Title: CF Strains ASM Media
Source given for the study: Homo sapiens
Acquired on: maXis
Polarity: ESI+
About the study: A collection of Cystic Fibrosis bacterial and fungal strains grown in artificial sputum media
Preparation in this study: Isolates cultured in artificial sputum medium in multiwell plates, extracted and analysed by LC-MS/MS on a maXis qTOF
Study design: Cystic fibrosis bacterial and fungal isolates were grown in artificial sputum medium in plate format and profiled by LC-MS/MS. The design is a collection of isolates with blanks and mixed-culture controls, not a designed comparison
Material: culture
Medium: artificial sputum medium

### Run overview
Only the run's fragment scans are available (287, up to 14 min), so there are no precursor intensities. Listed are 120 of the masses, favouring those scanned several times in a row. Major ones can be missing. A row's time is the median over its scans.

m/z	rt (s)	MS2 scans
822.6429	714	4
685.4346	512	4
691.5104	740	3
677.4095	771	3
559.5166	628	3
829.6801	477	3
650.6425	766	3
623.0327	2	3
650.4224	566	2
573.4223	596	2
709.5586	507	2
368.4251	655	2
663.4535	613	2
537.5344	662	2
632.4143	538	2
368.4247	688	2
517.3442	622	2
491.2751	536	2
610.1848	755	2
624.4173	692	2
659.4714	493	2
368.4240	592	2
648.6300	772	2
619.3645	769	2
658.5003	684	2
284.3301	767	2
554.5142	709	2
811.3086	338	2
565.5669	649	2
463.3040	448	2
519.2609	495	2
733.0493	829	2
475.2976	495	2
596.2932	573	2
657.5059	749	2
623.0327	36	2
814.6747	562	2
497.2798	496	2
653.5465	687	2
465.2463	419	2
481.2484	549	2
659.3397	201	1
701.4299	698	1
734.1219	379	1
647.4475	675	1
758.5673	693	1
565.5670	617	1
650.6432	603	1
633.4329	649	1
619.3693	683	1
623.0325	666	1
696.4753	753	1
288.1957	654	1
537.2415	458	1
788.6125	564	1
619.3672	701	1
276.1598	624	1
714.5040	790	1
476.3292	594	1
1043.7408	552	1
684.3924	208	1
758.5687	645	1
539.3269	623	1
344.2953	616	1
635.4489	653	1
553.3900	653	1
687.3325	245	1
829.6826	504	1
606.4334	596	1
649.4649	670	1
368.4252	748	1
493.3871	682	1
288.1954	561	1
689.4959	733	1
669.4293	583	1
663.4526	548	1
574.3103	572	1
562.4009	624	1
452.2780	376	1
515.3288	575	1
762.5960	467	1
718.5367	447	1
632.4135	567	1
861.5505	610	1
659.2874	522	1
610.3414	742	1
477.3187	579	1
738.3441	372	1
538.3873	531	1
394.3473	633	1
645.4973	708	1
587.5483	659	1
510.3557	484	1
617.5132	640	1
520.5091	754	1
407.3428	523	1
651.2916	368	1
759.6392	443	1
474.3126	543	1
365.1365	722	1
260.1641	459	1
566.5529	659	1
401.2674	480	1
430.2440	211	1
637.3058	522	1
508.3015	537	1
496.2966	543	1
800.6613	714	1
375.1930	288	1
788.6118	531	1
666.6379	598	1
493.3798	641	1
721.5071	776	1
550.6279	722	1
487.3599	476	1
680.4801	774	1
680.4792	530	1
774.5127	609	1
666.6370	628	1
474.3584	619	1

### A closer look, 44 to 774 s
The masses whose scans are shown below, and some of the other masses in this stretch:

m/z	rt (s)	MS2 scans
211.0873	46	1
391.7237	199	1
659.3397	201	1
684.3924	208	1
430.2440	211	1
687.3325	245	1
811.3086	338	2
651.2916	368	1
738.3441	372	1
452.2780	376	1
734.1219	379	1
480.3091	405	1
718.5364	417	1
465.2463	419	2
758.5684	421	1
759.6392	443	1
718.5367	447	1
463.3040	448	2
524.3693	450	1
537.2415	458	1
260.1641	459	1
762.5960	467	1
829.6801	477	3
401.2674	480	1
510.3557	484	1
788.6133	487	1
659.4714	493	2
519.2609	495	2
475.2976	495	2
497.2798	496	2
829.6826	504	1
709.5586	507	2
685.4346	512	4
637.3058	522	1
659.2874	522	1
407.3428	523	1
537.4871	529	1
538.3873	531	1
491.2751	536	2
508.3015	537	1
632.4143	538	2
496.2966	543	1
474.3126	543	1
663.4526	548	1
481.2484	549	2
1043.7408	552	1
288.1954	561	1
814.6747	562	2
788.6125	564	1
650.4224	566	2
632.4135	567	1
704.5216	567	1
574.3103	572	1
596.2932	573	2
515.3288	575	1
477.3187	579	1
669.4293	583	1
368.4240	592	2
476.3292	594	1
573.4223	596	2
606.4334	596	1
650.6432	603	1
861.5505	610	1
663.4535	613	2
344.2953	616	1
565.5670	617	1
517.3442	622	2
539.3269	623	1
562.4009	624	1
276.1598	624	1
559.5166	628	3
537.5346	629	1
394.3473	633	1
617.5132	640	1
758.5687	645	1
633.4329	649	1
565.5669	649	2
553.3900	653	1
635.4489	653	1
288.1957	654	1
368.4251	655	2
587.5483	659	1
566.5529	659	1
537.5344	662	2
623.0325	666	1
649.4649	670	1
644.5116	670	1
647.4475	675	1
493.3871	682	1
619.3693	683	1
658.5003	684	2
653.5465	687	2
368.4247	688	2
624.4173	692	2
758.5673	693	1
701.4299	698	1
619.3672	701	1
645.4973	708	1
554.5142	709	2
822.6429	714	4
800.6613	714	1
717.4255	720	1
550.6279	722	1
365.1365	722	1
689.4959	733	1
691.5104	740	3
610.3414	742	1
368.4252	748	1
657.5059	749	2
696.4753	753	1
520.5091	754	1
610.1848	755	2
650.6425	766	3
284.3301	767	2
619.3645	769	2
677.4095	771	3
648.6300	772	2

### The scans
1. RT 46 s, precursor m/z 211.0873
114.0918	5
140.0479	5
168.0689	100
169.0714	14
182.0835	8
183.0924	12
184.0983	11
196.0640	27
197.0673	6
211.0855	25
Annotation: Tentative: Pyocyanin (C13H10N2O, [M+H]+), Cn1c2cccc(=O)c-2nc2ccccc21, or a close isomer. The isomer 2-Methoxyphenazine (COc1ccc2nc3ccccc3nc2c1) fits about as well.

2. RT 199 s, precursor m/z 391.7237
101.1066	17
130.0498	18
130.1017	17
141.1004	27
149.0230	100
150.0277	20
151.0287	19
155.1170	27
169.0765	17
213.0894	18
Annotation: By mass alone: 130.0498 C5H8NO3+, 101.1066 C5H13N2+.

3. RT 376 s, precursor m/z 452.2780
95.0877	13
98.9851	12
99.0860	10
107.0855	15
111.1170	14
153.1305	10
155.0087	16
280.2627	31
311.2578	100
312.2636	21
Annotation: [M+H]+ of LPE 16:1, C21H42NO7P (rule-based lipid annotation).

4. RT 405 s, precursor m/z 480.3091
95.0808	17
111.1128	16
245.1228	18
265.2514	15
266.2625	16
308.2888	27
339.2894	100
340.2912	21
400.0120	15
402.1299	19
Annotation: Level 3: LPE 18:1 | C23H46NO7P | [M+H]+. Double-bond position and branching are not determined.

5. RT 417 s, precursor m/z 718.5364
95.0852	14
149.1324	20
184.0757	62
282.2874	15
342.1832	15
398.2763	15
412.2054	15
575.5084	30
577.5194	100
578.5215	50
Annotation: The ion is C39H77NO8P+. Class: Glycerophospholipids.

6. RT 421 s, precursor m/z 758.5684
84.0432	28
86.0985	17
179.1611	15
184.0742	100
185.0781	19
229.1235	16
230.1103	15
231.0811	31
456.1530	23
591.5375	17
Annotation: Lipid: PC 34:2 (C42H80NO8P, [M+H]+). Sum composition; the individual chains are not resolved.

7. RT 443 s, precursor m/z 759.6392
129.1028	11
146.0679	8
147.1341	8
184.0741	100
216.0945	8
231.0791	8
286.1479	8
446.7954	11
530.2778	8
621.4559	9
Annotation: Fragments are those of a sphingomyelin. Mass fits SM 38:1;O2, C43H87N2O6P, as [M+H]+. Sum composition; the individual chains are not resolved.

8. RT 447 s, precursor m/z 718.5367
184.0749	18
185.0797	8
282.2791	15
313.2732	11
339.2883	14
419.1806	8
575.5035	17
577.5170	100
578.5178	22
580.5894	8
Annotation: The ion is C39H77NO8P+. Class: Glycerophospholipids.

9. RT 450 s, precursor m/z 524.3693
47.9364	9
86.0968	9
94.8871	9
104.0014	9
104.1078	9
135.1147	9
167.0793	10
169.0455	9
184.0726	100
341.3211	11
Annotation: Lipid: LPC 18:0 (C26H54NO7P, [M+H]+).

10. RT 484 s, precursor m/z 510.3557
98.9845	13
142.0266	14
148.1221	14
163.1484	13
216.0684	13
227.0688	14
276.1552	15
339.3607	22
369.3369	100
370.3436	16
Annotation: [M+H]+ of LPE 20:0, C25H52NO7P (rule-based lipid annotation). Branching and the place of the chain on the backbone are not determined.

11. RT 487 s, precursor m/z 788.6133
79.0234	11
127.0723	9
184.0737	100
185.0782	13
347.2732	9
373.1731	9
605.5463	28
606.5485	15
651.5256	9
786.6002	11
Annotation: PC 36:1, C44H86NO8P, [M+H]+; phosphatidylcholine by its class-specific fragments. Sum composition; the individual chains are not resolved.

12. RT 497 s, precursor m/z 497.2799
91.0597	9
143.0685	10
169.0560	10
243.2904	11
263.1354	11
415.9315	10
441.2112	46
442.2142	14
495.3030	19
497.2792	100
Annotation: Ion formula probably C28H43NaO4P+. This ion alone may not settle the call.

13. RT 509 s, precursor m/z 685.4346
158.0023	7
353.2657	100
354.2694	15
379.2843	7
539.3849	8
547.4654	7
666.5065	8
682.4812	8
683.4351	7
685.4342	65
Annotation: Ion formula probably C42H63NaO4P+. This ion alone may not settle the call.

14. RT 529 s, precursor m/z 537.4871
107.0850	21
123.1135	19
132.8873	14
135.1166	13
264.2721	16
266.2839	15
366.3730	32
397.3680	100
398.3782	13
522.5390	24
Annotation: Ion formula probably C34H65O4+. Some main peaks are unassigned, so the spectrum may be mixed.

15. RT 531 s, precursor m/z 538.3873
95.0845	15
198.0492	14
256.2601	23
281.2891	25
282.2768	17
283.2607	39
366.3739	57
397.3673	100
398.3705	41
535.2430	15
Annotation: LPE 22:0, C27H56NO7P, [M+H]+; lysophosphatidylethanolamine by its class-specific fragments. The spectrum gives chain length, not branching or attachment site.

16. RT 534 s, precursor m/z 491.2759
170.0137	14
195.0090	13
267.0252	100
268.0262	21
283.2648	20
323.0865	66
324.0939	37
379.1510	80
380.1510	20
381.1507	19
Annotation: Ranked ion formulas (unconfirmed): C26H39N2O7+ 0.09.

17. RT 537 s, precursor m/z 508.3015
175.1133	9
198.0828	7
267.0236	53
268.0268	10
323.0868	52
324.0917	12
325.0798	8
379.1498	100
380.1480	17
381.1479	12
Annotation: Ranked ion formulas (unconfirmed): C26H42N3O7+ 0.09.

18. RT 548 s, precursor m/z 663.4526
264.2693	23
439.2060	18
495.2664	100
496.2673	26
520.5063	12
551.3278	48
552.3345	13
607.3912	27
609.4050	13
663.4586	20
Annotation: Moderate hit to Tris(2,4-di-tert-butylphenyl)phosphate, CC(C)(C)c1ccc(OP(=O)(Oc2ccc(C(C)(C)C)cc2C(C)(C)C)Oc2ccc(C(C)(C)C)cc2C(C)(C)C)c(C(C)(C)C)c1; C42H63O4P as [M+H]+. The formula is firmer than the structure.

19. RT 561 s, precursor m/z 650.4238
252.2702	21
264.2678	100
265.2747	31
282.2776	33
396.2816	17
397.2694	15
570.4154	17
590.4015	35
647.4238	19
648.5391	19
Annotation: Losses from the precursor: C2H4O2 to 590.4015.

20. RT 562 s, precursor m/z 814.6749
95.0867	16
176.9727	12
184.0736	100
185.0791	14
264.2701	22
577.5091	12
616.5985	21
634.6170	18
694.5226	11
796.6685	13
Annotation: Losses from the precursor: H2O to 796.6685. By mass alone: 95.0867 C7H11+.

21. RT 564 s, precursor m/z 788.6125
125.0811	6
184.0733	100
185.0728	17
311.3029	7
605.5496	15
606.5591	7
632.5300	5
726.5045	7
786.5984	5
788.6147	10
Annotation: [M+H]+ of PC 36:1, C44H86NO8P (rule-based lipid annotation).

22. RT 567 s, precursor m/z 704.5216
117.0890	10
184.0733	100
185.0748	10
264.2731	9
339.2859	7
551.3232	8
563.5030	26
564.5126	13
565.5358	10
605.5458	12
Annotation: The ion is C38H75NO8P+. Class: Glycerophospholipids.

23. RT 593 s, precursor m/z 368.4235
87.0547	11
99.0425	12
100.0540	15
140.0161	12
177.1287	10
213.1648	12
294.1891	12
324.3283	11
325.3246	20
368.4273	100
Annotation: Ion formula probably C25H54N+. This scan alone may not settle the call.

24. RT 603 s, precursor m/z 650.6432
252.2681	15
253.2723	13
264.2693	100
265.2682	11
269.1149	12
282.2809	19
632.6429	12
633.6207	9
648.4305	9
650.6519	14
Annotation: [M+H]+ of Cer 18:1;O2/24:0, C42H83NO3 (rule-based lipid annotation).

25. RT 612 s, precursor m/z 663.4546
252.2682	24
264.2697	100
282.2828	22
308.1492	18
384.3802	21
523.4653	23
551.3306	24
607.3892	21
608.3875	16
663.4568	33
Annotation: Losses from the precursor: C4H8 to 607.3892. The ion is C42H64O4P+. This scan alone may not settle the call. Some main peaks are unassigned, so the spectrum may be mixed.

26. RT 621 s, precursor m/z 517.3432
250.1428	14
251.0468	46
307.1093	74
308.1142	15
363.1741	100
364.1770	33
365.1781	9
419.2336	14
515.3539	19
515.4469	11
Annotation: Ion C31H50O4P+, likely [M+H]+ of C31H49O4P; structure open. Class: Organic phosphoric acids and derivatives.
Chance of each structure for C31H49O4P [M+H]+: CC(C)OP(=O)(Oc1ccc(C(C)(C)C)cc1C(C)(C)C)Oc1ccc(C(C)(C)C)cc1C(C)(C)C (in silico), p=14%; CCCOP(=O)(Oc1ccc(C(C)(C)C)cc1C(C)(C)C)Oc1ccc(C(C)(C)C)cc1C(C)(C)C (in silico), p=6%; not listed, p=80%

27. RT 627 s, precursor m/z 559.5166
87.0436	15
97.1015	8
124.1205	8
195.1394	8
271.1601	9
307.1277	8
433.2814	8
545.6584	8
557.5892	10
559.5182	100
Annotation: The ion is C34H68N2NaO2+. This ion alone may not settle the call.

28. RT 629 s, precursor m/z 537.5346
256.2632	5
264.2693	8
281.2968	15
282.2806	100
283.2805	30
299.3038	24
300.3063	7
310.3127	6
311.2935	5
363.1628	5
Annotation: Tentatively N-[2-(hexadecanoylamino)ethyl]hexadecanamide, CCCCCCCCCCCCCCCC(=O)NCCNC(=O)CCCCCCCCCCCCCCC or a related isomer (C34H68N2O2, [M+H]+). Class: Fatty Acyls.

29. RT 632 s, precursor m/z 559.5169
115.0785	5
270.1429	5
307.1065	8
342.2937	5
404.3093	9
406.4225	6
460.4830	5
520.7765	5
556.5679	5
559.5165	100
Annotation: Appears at about the same time as scan 28, and together they fit one molecule, C34H68N2O2, as [M+H]+ there and [M+Na]+ here. That would make the ion C34H68N2NaO2+.

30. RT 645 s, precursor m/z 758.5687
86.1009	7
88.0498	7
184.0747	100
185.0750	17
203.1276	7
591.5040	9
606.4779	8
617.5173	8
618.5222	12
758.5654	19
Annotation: Lipid: PC 34:2 (C42H80NO8P, [M+H]+). Sum composition; the individual chains are not resolved.

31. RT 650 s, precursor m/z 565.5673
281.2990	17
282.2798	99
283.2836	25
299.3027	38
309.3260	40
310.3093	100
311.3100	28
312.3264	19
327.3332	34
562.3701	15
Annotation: Ion formula probably C36H73N2O2+.

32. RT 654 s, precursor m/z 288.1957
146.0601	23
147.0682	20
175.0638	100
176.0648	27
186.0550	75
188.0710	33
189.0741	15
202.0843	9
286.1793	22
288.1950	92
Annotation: The ion is C18H26NO2+.

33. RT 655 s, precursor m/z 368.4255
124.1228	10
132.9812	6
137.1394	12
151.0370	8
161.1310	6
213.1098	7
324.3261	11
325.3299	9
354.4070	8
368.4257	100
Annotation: Ion formula probably C25H54N+.

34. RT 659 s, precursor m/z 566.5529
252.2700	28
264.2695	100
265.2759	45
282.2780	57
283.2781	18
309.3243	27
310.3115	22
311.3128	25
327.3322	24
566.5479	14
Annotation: [M+H]+ of Cer 18:1;O2/18:0, C36H71NO3 (rule-based lipid annotation). Double-bond positions are not determined.

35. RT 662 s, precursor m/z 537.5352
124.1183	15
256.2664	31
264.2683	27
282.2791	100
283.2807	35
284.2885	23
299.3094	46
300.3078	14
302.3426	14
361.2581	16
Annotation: Ion formula probably C34H69N2O2+. Some main peaks are unassigned, so the spectrum may be mixed.

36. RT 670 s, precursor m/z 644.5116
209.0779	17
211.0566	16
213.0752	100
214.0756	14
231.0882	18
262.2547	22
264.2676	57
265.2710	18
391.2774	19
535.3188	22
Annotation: [M+H]+ of HexCer 30:1;O2, C36H69NO8 (rule-based lipid annotation).

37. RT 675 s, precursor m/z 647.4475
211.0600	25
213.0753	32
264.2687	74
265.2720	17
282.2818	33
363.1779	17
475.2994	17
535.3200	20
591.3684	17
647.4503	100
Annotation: Unknown.

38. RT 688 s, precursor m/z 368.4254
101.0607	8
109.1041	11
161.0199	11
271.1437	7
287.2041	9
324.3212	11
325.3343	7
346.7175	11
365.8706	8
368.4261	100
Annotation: Ion formula probably C25H54N+. This scan alone may not settle the call.

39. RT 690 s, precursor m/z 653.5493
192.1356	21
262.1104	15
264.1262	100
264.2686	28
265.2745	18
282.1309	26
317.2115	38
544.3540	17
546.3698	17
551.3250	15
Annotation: No confident match or formula.

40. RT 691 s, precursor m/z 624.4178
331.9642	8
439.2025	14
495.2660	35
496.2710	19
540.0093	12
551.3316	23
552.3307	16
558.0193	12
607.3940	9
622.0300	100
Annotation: Ion formula probably C38H59NO4P+. This ion alone may not settle the call. Some main peaks are unassigned, so the spectrum may be mixed.

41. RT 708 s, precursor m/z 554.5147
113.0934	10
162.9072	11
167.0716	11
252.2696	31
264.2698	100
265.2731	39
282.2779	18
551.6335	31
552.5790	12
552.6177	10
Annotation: Probably Cer 34:1;O3, C34H67NO4, as [M+H]+.

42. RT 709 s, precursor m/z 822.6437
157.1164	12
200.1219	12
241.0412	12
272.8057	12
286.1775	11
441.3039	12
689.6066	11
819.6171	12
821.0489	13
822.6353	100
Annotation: Ion formula probably C46H89NNaO9+. This ion alone may not settle the call.

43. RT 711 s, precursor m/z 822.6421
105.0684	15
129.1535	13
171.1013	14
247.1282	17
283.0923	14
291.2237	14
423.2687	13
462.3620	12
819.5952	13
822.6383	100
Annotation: Ion formula probably C46H89NNaO9+. This ion alone may not settle the call.

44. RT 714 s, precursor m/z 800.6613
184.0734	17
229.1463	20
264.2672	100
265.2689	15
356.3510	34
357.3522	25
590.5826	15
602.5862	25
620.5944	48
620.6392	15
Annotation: Losses from the precursor: C6H12O6 to 620.5944. Probably HexCer 40:1;O3, C46H89NO9, as [M+H]+.

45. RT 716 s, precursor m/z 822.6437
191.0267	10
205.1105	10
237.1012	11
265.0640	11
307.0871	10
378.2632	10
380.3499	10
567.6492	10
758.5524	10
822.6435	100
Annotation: Comes out with scan 44, and together they fit one molecule, C46H89NO9, as [M+H]+ there and [M+Na]+ here. So this ion is probably C46H89NNaO9+.

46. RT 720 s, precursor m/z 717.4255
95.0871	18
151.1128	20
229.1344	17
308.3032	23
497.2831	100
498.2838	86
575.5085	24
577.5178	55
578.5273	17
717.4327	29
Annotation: By mass alone: 151.1128 C10H15O+.

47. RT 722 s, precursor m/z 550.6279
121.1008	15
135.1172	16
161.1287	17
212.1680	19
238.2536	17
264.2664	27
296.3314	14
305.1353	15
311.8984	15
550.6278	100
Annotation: Ion formula probably C38H80N+. Some main peaks are unassigned, so the spectrum may be mixed.

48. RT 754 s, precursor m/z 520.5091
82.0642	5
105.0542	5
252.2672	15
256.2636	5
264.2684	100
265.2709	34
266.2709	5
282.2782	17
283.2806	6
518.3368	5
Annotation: Level 3: Cer 18:1;O2/16:0 | C34H67NO3 | [M+H-H2O]+. Double-bond positions are not determined.

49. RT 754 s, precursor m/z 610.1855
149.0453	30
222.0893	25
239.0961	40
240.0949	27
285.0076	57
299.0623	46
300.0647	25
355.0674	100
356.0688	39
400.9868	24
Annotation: Likely siloxane background ion. This scan alone may not settle the call.

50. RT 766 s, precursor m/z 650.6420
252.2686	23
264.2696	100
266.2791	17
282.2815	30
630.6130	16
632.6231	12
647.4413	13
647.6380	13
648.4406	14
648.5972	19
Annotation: [M+H]+ of Cer 18:1;O2/24:0, C42H83NO3 (rule-based lipid annotation).

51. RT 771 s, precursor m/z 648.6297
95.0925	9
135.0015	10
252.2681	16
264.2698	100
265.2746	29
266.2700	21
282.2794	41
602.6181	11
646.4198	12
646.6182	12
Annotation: Level 3: Cer 18:1;O2/24:1 | C42H81NO3 | [M+H]+. Double-bond positions are not determined.

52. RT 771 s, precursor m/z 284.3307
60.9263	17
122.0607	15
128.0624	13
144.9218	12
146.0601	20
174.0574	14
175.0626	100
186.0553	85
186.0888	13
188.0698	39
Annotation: Ion formula probably C19H42N+. Some main peaks are unassigned, so the spectrum may be mixed.

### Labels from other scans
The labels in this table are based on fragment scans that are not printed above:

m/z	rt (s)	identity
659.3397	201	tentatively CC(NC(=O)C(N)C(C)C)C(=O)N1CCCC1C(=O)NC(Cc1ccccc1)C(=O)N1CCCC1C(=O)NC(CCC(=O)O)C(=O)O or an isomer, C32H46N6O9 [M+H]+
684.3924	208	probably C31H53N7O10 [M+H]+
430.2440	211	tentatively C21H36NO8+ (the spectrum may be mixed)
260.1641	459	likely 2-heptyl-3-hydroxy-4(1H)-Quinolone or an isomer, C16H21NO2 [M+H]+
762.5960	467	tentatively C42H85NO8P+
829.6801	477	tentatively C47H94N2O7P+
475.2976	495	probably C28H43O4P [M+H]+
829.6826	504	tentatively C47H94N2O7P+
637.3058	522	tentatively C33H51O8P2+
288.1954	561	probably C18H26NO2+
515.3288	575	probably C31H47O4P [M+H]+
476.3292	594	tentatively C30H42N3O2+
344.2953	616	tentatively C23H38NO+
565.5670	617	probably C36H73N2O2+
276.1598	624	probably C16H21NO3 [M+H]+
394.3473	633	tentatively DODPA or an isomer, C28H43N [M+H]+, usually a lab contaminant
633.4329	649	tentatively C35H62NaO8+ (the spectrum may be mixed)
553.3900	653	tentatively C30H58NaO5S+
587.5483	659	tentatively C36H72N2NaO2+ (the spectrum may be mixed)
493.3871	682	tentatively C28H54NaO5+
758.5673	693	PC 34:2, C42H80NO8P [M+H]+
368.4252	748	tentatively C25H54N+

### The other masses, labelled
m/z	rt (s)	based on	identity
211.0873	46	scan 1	tentatively Pyocyanin or an isomer, C13H10N2O [M+H]+
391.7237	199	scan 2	not assigned
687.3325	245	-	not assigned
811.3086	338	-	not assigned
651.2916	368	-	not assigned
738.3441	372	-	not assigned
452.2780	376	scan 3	LPE 16:1, C21H42NO7P [M+H]+
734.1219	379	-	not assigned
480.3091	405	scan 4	LPE 18:1, C23H46NO7P [M+H]+
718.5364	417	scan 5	C39H77NO8P+
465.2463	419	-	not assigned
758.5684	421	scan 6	PC 34:2, C42H80NO8P [M+H]+
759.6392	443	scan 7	SM 38:1;O2, C43H87N2O6P [M+H]+
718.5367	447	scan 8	C39H77NO8P+
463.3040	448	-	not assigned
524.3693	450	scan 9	LPC 18:0, C26H54NO7P [M+H]+
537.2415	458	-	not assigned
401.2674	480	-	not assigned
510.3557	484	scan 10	LPE 20:0, C25H52NO7P [M+H]+
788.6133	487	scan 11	PC 36:1, C44H86NO8P [M+H]+
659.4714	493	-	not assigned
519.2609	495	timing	probably [M+2Na-H]+ of the molecule that gives 475.2976 (C28H43O4P)
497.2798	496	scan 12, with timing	probably [M+Na]+ of the molecule that gives 475.2976 (C28H43O4P)
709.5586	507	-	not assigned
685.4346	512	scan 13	tentatively C42H63NaO4P+
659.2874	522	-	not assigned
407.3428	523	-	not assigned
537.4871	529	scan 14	tentatively C34H65O4+ (the spectrum may be mixed)
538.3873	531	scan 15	LPE 22:0, C27H56NO7P [M+H]+
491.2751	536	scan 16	not assigned
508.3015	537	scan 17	not assigned
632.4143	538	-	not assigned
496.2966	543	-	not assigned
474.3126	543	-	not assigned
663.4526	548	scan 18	tentatively Tris(2,4-di-tert-butylphenyl)phosphate or an isomer, C42H63O4P [M+H]+, usually a lab contaminant
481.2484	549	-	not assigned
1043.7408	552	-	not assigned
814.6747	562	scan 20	not assigned
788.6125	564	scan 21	PC 36:1, C44H86NO8P [M+H]+
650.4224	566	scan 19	not assigned
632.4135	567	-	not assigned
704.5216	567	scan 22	C38H75NO8P+
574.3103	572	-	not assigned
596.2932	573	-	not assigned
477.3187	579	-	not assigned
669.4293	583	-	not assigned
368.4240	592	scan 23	tentatively C25H54N+
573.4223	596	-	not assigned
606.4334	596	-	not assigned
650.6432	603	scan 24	Cer 18:1;O2/24:0, C42H83NO3 [M+H]+
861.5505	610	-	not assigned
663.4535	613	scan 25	probably C42H64O4P+ (the spectrum may be mixed)
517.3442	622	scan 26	probably C31H49O4P [M+H]+
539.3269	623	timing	probably [M+Na]+ of the molecule that gives 517.3442 (C31H49O4P)
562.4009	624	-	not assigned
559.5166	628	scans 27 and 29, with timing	probably [M+Na]+ of the molecule that gives 537.5346 (tentatively N-[2-(hexadecanoylamino)ethyl]hexadecanamide or an isomer), usually a lab contaminant
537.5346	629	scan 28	tentatively N-[2-(hexadecanoylamino)ethyl]hexadecanamide or an isomer, C34H68N2O2 [M+H]+, usually a lab contaminant
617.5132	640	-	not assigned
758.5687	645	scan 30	PC 34:2, C42H80NO8P [M+H]+
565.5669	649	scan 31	tentatively C36H73N2O2+
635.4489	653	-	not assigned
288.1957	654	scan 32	C18H26NO2+
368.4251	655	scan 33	tentatively C25H54N+
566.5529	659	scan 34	Cer 18:1;O2/18:0, C36H71NO3 [M+H]+
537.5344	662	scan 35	tentatively C34H69N2O2+ (the spectrum may be mixed)
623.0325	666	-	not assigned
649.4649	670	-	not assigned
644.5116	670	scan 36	HexCer 30:1;O2, C36H69NO8 [M+H]+
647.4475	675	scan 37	not assigned
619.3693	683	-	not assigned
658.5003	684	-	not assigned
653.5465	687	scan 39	not assigned
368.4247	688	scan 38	tentatively C25H54N+
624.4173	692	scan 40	tentatively C38H59NO4P+ (the spectrum may be mixed)
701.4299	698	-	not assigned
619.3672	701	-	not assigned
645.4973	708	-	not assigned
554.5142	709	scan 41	likely Cer 34:1;O3, C34H67NO4 [M+H]+
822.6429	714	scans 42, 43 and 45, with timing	probably [M+Na]+ of the molecule that gives 800.6613 (likely HexCer 40:1;O3)
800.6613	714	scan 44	likely HexCer 40:1;O3, C46H89NO9 [M+H]+
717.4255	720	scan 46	not assigned
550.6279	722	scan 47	tentatively C38H80N+ (the spectrum may be mixed)
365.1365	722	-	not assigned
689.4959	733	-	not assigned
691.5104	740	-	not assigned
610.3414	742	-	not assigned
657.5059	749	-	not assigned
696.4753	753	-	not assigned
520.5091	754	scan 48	Cer 18:1;O2/16:0, C34H67NO3 [M+H-H2O]+
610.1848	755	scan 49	probably a siloxane background ion
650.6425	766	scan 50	Cer 18:1;O2/24:0, C42H83NO3 [M+H]+
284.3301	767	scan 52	tentatively C19H42N+ (the spectrum may be mixed)
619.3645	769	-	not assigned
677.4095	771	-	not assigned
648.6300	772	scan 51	Cer 18:1;O2/24:1, C42H81NO3 [M+H]+

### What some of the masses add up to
- At 495 s, 3 masses probably come from one molecule, C28H43O4P: 475.2976 [M+H]+, 497.2798 [M+Na]+ and 519.2609 [M+2Na-H]+.
- At 622 s, 2 masses probably come from one molecule, C31H49O4P: 517.3442 [M+H]+ and 539.3269 [M+Na]+.
- At 629 s, 2 masses probably come from one molecule, tentatively N-[2-(hexadecanoylamino)ethyl]hexadecanamide or an isomer (C34H68N2O2), usually a lab contaminant: 537.5346 [M+H]+ and 559.5166 [M+Na]+.
- At 714 s, 2 masses probably come from one molecule, likely HexCer 40:1;O3 (C46H89NO9): 800.6613 [M+H]+ and 822.6429 [M+Na]+.